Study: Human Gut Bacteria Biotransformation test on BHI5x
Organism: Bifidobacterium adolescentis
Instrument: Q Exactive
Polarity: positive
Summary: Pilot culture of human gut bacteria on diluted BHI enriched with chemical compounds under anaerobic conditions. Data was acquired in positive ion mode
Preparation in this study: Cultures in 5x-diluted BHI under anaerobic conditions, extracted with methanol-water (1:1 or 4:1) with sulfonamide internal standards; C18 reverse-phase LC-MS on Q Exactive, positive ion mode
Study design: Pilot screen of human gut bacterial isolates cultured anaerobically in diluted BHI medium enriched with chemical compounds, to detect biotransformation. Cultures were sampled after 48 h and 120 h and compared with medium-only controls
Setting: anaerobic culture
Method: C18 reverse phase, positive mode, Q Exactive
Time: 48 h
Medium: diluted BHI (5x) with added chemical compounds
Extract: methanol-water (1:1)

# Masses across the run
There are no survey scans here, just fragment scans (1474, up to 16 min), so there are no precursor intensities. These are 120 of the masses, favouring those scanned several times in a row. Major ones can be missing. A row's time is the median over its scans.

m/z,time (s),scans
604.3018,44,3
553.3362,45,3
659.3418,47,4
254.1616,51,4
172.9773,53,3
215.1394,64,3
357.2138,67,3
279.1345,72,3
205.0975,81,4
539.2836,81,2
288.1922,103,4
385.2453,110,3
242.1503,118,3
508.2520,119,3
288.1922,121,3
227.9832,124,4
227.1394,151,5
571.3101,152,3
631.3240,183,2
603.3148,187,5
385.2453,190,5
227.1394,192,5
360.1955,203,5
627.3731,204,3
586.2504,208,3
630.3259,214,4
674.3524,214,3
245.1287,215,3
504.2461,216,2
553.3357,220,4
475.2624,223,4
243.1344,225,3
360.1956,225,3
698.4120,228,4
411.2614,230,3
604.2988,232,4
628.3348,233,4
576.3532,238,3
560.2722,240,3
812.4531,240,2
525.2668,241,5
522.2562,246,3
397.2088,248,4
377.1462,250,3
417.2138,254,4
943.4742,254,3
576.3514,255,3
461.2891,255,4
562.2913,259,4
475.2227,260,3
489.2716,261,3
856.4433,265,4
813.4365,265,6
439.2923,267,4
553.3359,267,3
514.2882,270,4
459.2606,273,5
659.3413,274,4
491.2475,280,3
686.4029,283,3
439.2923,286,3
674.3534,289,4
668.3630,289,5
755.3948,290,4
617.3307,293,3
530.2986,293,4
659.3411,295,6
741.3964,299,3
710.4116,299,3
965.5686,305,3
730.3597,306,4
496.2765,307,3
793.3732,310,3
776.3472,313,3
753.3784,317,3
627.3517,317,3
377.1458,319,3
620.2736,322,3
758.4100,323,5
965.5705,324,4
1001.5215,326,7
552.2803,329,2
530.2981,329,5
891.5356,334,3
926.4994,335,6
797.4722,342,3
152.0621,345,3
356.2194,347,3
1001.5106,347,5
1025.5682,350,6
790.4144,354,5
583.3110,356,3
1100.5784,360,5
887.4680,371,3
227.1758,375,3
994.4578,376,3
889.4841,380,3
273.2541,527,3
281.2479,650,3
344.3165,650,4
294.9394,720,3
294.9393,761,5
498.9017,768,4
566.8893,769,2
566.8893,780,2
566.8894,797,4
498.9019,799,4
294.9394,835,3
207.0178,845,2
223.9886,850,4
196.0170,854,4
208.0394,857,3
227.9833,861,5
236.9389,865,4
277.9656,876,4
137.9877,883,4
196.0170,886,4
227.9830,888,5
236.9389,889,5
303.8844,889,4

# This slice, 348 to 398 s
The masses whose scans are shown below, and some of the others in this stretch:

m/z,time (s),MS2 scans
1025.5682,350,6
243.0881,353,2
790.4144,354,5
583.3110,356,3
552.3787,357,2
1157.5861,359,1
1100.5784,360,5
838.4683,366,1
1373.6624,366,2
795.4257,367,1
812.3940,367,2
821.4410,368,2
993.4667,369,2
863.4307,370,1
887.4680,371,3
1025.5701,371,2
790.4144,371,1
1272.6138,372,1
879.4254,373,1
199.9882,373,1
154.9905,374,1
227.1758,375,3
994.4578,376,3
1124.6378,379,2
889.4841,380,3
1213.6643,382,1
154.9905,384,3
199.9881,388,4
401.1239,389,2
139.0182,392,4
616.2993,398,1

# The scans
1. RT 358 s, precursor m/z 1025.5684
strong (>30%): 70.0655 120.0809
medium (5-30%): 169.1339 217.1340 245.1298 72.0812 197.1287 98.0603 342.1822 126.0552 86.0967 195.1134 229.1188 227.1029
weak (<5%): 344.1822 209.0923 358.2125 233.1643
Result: Tentative composition C50H77N10O13+. (p = 0.75).
Fragment ions:
70.0655 C4H8N+
72.0812 C4H10N+
86.0967 C5H12N+
98.0603 C5H8NO+
120.0809 C8H10N+
126.0552 C6H8NO2+
169.1339 C9H17N2O+
195.1134 C10H15N2O2+
197.1287 C10H17N2O2+
209.0923 C10H13N2O3+
217.1340 C13H17N2O+
227.1029 C10H15N2O4+
229.1188 C10H17N2O4+
233.1643 C14H21N2O+
245.1298 C14H17N2O2+
342.1822 C19H24N3O3+
344.1822 C15H26N3O6+
358.2125 C20H28N3O3+

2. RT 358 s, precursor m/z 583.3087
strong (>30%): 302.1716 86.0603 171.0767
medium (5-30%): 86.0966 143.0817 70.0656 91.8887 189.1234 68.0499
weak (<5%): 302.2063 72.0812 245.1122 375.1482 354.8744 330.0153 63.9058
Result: Tentative composition C26H43N6O9+. (p = 0.80).
Fragment ions:
68.0499 C4H6N+
70.0656 C4H8N+
86.0603 C4H8NO+
86.0966 C5H12N+
143.0817 C6H11N2O2+
171.0767 C7H11N2O3+
189.1234 C8H17N2O3+
302.1716 C13H24N3O5+

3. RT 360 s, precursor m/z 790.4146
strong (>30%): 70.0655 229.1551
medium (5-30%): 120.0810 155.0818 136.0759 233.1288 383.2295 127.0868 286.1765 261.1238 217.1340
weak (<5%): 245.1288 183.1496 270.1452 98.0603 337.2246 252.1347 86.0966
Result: Tentatively CCC(C)C(NC(=O)C1CCCN1C(=O)CNC(=O)C1CCCN1C(=O)C(Cc1ccccc1)NC(=O)C1CCCN1C(=O)C(N)Cc1ccc(O)cc1)C(=O)O or a related isomer (C41H55N7O9, [M+H]+). (p = 0.70).
Fragment ions:
70.0655 C4H8N+
120.0810 C8H10N+
127.0868 C6H11N2O+
136.0759 C8H10NO+
155.0818 C7H11N2O2+
183.1496 C10H19N2O+
217.1340 C13H17N2O+
229.1551 C11H21N2O3+
233.1288 C13H17N2O2+
245.1288 C14H17N2O2+
261.1238 C14H17N2O3+
286.1765 C13H24N3O4+
383.2295 C18H31N4O5+

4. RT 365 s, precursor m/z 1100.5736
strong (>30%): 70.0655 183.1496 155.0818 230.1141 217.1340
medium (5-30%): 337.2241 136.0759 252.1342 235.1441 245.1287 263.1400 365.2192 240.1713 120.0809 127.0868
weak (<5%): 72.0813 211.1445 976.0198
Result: Low-mass fragments fit 155.0818 C7H11N2O2+, 136.0759 C8H10NO+, 127.0868 C6H11N2O+, 120.0809 C8H10N+, 70.0655 C4H8N+. Commonly read as 136.0759 (tyrosine immonium), 70.0655 (proline immonium), though other structures fit.

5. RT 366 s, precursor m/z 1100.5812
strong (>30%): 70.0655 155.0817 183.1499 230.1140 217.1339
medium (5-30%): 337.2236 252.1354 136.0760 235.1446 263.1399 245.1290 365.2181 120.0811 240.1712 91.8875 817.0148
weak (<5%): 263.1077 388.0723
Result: Tentatively CCC(C)C(NC(=O)C1CCCN1C(=O)CNC(=O)C1CCCN1C(=O)C(Cc1ccccc1)NC(=O)C1CCCN1C(=O)C(Cc1ccc(O)cc1)NC(=O)C(N)C(C)C)C(=O)N1CCCC1C(=O)NC(CC(N)=O)C(=O)O or a related isomer (C55H77N11O13, [M+H]+). (p = 0.55). Class: Carboxylic acids and derivatives.
Fragment ions:
70.0655 C4H8N+
120.0811 C8H10N+
136.0760 C8H10NO+
155.0817 C7H11N2O2+
183.1499 C10H19N2O+
217.1339 C13H17N2O+
230.1140 C9H16N3O4+
235.1446 C13H19N2O2+
240.1712 C12H22N3O2+
245.1290 C14H17N2O2+
252.1354 C12H18N3O3+
263.1077 C18H15O2+
263.1399 C14H19N2O3+

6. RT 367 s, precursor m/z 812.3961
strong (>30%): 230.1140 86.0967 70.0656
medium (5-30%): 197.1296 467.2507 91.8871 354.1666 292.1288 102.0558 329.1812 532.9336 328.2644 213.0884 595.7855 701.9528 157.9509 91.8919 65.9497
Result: Tentatively CCC(C)C(NC(=O)C1CCCN1C(=O)CNC(=O)C1CCCN1C(=O)C(Cc1ccccc1)NC(=O)C1CCCN1C(=O)C(N)Cc1ccc(O)cc1)C(=O)O or a related isomer (C41H55N7O9, [M+Na]+). Another ion of the same compound would help confirm this. (p = 0.63).
Fragment ions:
70.0656 C4H8N+
86.0967 C5H12N+
102.0558 C4H8NO2+
230.1140 C9H16N3O4+
328.2644 C22H34NO+
329.1812 C13H29O9+
354.1666 C16H24N3O6+
467.2507 C22H35N4O7+

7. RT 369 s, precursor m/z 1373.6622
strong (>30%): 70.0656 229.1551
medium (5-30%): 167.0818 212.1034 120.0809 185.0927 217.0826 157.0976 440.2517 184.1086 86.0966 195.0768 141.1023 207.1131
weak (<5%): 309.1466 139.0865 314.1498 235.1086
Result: Low-mass fragments fit 167.0818 C8H11N2O2+, 157.0976 C7H13N2O2+, 141.1023 C7H13N2O+, 120.0809 C8H10N+, 86.0966 C5H12N+, 70.0656 C4H8N+. Commonly read as 120.0809 (phenylalanine immonium), 70.0656 (proline immonium), though other structures fit.

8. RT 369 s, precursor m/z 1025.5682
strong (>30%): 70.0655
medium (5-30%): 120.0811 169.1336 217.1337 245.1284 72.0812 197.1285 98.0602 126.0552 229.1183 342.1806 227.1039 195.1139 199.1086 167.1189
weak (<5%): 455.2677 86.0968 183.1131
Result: Tentative composition C50H77N10O13+. (p = 0.75).
Fragment ions:
70.0655 C4H8N+
72.0812 C4H10N+
86.0968 C5H12N+
98.0602 C5H8NO+
120.0811 C8H10N+
126.0552 C6H8NO2+
167.1189 C9H15N2O+
169.1336 C9H17N2O+
183.1131 C9H15N2O2+
195.1139 C10H15N2O2+
197.1285 C10H17N2O2+
199.1086 C9H15N2O3+
217.1337 C13H17N2O+
229.1183 C10H17N2O4+
245.1284 C14H17N2O2+
455.2677 C26H31N8+

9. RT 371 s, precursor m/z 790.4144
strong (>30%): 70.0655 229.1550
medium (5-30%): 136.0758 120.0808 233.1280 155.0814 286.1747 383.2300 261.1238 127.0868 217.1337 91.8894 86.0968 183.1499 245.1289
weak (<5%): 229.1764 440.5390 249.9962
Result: Appears at about the same time as scan 6, and together they fit one molecule, C41H55N7O9, as [M+Na]+ there and [M+H]+ here. Tentatively CCC(C)C(NC(=O)C1CCCN1C(=O)CNC(=O)C1CCCN1C(=O)C(Cc1ccccc1)NC(=O)C1CCCN1C(=O)C(N)Cc1ccc(O)cc1)C(=O)O or a related isomer (C41H55N7O9, [M+H]+). (p = 0.70).
Fragment ions:
70.0655 C4H8N+
86.0968 C5H12N+
120.0808 C8H10N+
127.0868 C6H11N2O+
136.0758 C8H10NO+
155.0814 C7H11N2O2+
183.1499 C10H19N2O+
217.1337 C13H17N2O+
229.1550 C11H21N2O3+
233.1280 C13H17N2O2+
245.1289 C14H17N2O2+
261.1238 C14H17N2O3+
286.1747 C11H22N6O3+•
383.2300 C18H31N4O5+

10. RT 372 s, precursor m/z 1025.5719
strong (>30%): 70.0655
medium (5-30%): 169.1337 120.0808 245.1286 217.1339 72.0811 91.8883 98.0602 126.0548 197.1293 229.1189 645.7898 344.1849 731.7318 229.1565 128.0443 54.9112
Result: Likely formula C50H76N10O13 ([M+H]+, ion C50H77N10O13+). (p = 0.72).
Fragment ions:
70.0655 C4H8N+
72.0811 C4H10N+
98.0602 C5H8NO+
120.0808 C8H10N+
126.0548 C6H8NO2+
169.1337 C9H17N2O+
197.1293 C10H17N2O2+
217.1339 C13H17N2O+
229.1189 C10H17N2O4+
245.1286 C14H17N2O2+

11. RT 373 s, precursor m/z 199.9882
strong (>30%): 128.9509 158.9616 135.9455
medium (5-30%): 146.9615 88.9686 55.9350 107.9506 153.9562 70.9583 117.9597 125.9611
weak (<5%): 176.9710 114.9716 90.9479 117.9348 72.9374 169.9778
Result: Reads as inorganic or metal-containing ion. (p = 0.80)

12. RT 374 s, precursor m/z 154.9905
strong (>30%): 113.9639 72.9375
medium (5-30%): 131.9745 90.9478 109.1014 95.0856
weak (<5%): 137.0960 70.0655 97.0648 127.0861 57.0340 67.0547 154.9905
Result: Reads as inorganic or metal-containing ion. (p = 0.80)

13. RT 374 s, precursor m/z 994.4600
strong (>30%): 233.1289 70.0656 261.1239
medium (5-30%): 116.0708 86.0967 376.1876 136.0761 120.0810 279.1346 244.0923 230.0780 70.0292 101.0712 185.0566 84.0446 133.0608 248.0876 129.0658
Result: Low-mass fragments fit 136.0761 C8H10NO+, 129.0658 C5H9N2O2+, 120.0810 C8H10N+, 116.0708 C5H10NO2+, 101.0712 C4H9N2O+, 86.0967 C5H12N+, 84.0446 C4H6NO+, 70.0656 C4H8N+, 70.0292 C3H4NO+. Commonly read as 136.0761 (tyrosine immonium), 120.0810 (phenylalanine immonium), 70.0656 (proline immonium), though other structures fit.

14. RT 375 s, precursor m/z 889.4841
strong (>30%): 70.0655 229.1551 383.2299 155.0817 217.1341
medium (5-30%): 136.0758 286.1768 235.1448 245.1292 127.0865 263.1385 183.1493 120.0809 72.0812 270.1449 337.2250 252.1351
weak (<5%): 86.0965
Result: Tentatively CCC(C)C(NC(=O)C1CCCN1C(=O)CNC(=O)C1CCCN1C(=O)C(Cc1ccccc1)NC(=O)C1CCCN1C(=O)C(Cc1ccc(O)cc1)NC(=O)C(N)C(C)C)C(=O)O or a related isomer (C46H64N8O10, [M+H]+). (p = 0.52). Class: Carboxylic acids and derivatives.
Structure candidates for C46H64N8O10 [M+H]+, most likely first:
CCC(C)C(NC(=O)C1CCCN1C(=O)CNC(=O)C1CCCN1C(=O)C(Cc1ccccc1)NC(=O)C1CCCN1C(=O)C(Cc1ccc(O)cc1)NC(=O)C(N)C(C)C)C(=O)O, p=23%
CCC(C)C(NC(=O)C1CCCN1C(=O)CNC(=O)C1CCCN1C(=O)C(Cc1ccccc1)NC(=O)C1CCCN1C(=O)C(NC(=O)C(N)Cc1ccc(O)cc1)C(C)C)C(=O)O (in silico), p=3%
none of these, p=74%
Fragment ions:
70.0655 C4H8N+
72.0812 C4H10N+
86.0965 C5H12N+
120.0809 C8H10N+
127.0865 C6H11N2O+
136.0758 C8H10NO+
155.0817 C7H11N2O2+
183.1493 C10H19N2O+
217.1341 C13H17N2O+
229.1551 C11H21N2O3+
235.1448 C13H19N2O2+
245.1292 C14H17N2O2+
252.1351 C12H18N3O3+
263.1385 C14H19N2O3+
270.1449 C12H20N3O4+
286.1768 C13H24N3O4+

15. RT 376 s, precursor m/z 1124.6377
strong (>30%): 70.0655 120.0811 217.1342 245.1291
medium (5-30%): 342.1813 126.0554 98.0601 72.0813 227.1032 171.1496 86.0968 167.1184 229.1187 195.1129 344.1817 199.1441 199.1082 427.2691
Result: Low-mass fragments fit 171.1496 C9H19N2O+, 167.1184 C9H15N2O+, 126.0554 C6H8NO2+, 120.0811 C8H10N+, 98.0601 C5H8NO+, 86.0968 C5H12N+, 72.0813 C4H10N+, 70.0655 C4H8N+. Commonly read as 120.0811 (phenylalanine immonium), 70.0655 (proline immonium), though other structures fit.

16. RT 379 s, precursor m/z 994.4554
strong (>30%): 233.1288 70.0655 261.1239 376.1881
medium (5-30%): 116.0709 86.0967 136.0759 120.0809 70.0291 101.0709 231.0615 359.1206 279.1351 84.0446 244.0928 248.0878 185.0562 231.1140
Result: Low-mass fragments fit 136.0759 C8H10NO+, 120.0809 C8H10N+, 116.0709 C5H10NO2+, 101.0709 C4H9N2O+, 86.0967 C5H12N+, 84.0446 C4H6NO+, 70.0655 C4H8N+, 70.0291 C3H4NO+. Commonly read as 136.0759 (tyrosine immonium), 120.0809 (phenylalanine immonium), 86.0967 (leucine or isoleucine immonium), though other structures fit.

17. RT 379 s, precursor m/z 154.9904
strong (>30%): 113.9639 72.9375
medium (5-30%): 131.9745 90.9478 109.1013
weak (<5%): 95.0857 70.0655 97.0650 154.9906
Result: Reads as inorganic or metal-containing ion. (p = 0.80)

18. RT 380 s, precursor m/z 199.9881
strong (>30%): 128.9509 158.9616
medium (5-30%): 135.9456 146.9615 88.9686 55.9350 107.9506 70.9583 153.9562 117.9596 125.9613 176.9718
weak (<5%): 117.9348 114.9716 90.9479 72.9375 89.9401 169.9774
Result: Reads as inorganic or metal-containing ion. (p = 0.80)

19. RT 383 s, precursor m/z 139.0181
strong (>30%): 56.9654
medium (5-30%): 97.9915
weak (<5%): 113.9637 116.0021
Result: Probably not a sample metabolite as such: calcium adduct ion, CaC4H7N2O+. (p = 0.92)

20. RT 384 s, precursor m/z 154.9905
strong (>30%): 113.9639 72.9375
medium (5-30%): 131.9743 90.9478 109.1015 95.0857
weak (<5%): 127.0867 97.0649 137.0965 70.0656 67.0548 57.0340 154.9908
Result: Reads as inorganic or metal-containing ion. (p = 0.80)

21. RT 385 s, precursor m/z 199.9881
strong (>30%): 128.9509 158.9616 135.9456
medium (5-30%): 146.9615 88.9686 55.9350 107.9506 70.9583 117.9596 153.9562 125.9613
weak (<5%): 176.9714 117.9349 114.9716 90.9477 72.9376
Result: Reads as inorganic or metal-containing ion. (p = 0.80)

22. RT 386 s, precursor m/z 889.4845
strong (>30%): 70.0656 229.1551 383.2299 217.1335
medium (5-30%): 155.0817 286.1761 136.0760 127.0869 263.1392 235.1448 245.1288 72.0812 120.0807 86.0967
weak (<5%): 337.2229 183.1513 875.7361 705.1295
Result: Tentatively CCC(C)C(NC(=O)C1CCCN1C(=O)CNC(=O)C1CCCN1C(=O)C(Cc1ccccc1)NC(=O)C1CCCN1C(=O)C(Cc1ccc(O)cc1)NC(=O)C(N)C(C)C)C(=O)O or a related isomer (C46H64N8O10, [M+H]+). (p = 0.52). Class: Carboxylic acids and derivatives.
Structure candidates for C46H64N8O10 [M+H]+, most likely first:
CCC(C)C(NC(=O)C1CCCN1C(=O)CNC(=O)C1CCCN1C(=O)C(Cc1ccccc1)NC(=O)C1CCCN1C(=O)C(Cc1ccc(O)cc1)NC(=O)C(N)C(C)C)C(=O)O, p=23%
CCC(C)C(NC(=O)C1CCCN1C(=O)CNC(=O)C1CCCN1C(=O)C(Cc1ccccc1)NC(=O)C1CCCN1C(=O)C(NC(=O)C(N)Cc1ccc(O)cc1)C(C)C)C(=O)O (in silico), p=3%
none of these, p=74%
Fragment ions:
70.0656 C4H8N+
72.0812 C4H10N+
86.0967 C5H12N+
120.0807 C8H10N+
127.0869 C6H11N2O+
136.0760 C8H10NO+
155.0817 C7H11N2O2+
217.1335 C13H17N2O+
229.1551 C11H21N2O3+
235.1448 C13H19N2O2+
245.1288 C14H17N2O2+
263.1392 C14H19N2O3+
286.1761 C13H24N3O4+
337.2229 C16H33O7+

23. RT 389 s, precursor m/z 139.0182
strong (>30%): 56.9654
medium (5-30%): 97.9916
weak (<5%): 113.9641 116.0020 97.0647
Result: Probably not a sample metabolite as such: calcium adduct ion, CaC4H7N2O+. (p = 0.92)

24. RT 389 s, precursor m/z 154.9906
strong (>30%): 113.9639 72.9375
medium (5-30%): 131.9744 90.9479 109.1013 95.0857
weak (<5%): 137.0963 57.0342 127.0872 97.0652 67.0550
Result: Reads as inorganic or metal-containing ion. (p = 0.80)

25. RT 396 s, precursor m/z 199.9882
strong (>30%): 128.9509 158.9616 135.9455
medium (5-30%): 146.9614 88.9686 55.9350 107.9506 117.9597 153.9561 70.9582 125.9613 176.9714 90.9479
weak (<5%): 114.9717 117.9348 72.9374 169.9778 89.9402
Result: Reads as inorganic or metal-containing ion. (p = 0.80)

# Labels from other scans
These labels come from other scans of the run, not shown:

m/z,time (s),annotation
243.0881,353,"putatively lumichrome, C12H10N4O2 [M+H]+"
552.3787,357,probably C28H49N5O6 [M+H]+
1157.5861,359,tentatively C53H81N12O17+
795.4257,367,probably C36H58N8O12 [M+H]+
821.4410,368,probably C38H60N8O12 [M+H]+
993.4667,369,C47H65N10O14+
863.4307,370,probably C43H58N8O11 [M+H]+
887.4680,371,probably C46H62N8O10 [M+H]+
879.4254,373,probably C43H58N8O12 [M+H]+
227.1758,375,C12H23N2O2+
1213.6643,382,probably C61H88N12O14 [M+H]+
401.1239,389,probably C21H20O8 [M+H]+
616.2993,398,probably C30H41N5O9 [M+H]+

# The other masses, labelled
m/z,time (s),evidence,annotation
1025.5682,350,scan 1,tentatively C50H77N10O13+
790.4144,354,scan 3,"tentatively CCC(C)C(NC(=O)C1CCCN1C(=O)CNC(=O)C1CCCN1C(=O)C(Cc1ccccc1)NC(=O)C1CCCN1C(=O)C(N)Cc1ccc(O)cc1)C(=O)O or an isomer, C41H55N7O9 [M+H]+"
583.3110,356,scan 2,tentatively C26H43N6O9+
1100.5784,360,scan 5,"tentatively CCC(C)C(NC(=O)C1CCCN1C(=O)CNC(=O)C1CCCN1C(=O)C(Cc1ccccc1)NC(=O)C1CCCN1C(=O)C(Cc1ccc(O)cc1)NC(=O)C(N)C(C)C)C(=O)N1CCCC1C(=O)NC(CC(N)=O)C(=O)O or an isomer, C55H77N11O13 [M+H]+"
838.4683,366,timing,probably [M+NH4]+ of the molecule that gives 821.4410 (C38H60N8O12)
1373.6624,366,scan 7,unassigned
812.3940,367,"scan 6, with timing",probably [M+Na]+ of the molecule that gives 790.4144 (C41H55N7O9)
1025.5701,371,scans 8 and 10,probably C50H76N10O13 [M+H]+
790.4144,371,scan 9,"tentatively CCC(C)C(NC(=O)C1CCCN1C(=O)CNC(=O)C1CCCN1C(=O)C(Cc1ccccc1)NC(=O)C1CCCN1C(=O)C(N)Cc1ccc(O)cc1)C(=O)O or an isomer, C41H55N7O9 [M+H]+"
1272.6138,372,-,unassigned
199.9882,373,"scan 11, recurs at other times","probably an inorganic or metal-containing ion (perhaps background, or a peak's tail)"
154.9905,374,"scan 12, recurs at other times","probably an inorganic or metal-containing ion (perhaps background, or a peak's tail)"
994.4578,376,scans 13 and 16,unassigned
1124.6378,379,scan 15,unassigned
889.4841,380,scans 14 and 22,"tentatively CCC(C)C(NC(=O)C1CCCN1C(=O)CNC(=O)C1CCCN1C(=O)C(Cc1ccccc1)NC(=O)C1CCCN1C(=O)C(Cc1ccc(O)cc1)NC(=O)C(N)C(C)C)C(=O)O or an isomer, C46H64N8O10 [M+H]+"
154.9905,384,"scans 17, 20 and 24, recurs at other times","probably an inorganic or metal-containing ion (perhaps background, or a peak's tail)"
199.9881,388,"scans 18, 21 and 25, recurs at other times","probably an inorganic or metal-containing ion (perhaps background, or a peak's tail)"
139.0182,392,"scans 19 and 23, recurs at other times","probably a calcium adduct ion (perhaps background, or a peak's tail)"

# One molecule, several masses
- At 368 s, 2 masses probably come from one molecule, C38H60N8O12: 821.4410 [M+H]+ and 838.4683 [M+NH4]+.
- At 371 s, 2 masses probably come from one molecule, tentatively CCC(C)C(NC(=O)C1CCCN1C(=O)CNC(=O)C1CCCN1C(=O)C(Cc1ccccc1)NC(=O)C1CCCN1C(=O)C(N)Cc1ccc(O)cc1)C(=O)O or an isomer (C41H55N7O9): 790.4144 [M+H]+ and 812.3940 [M+Na]+.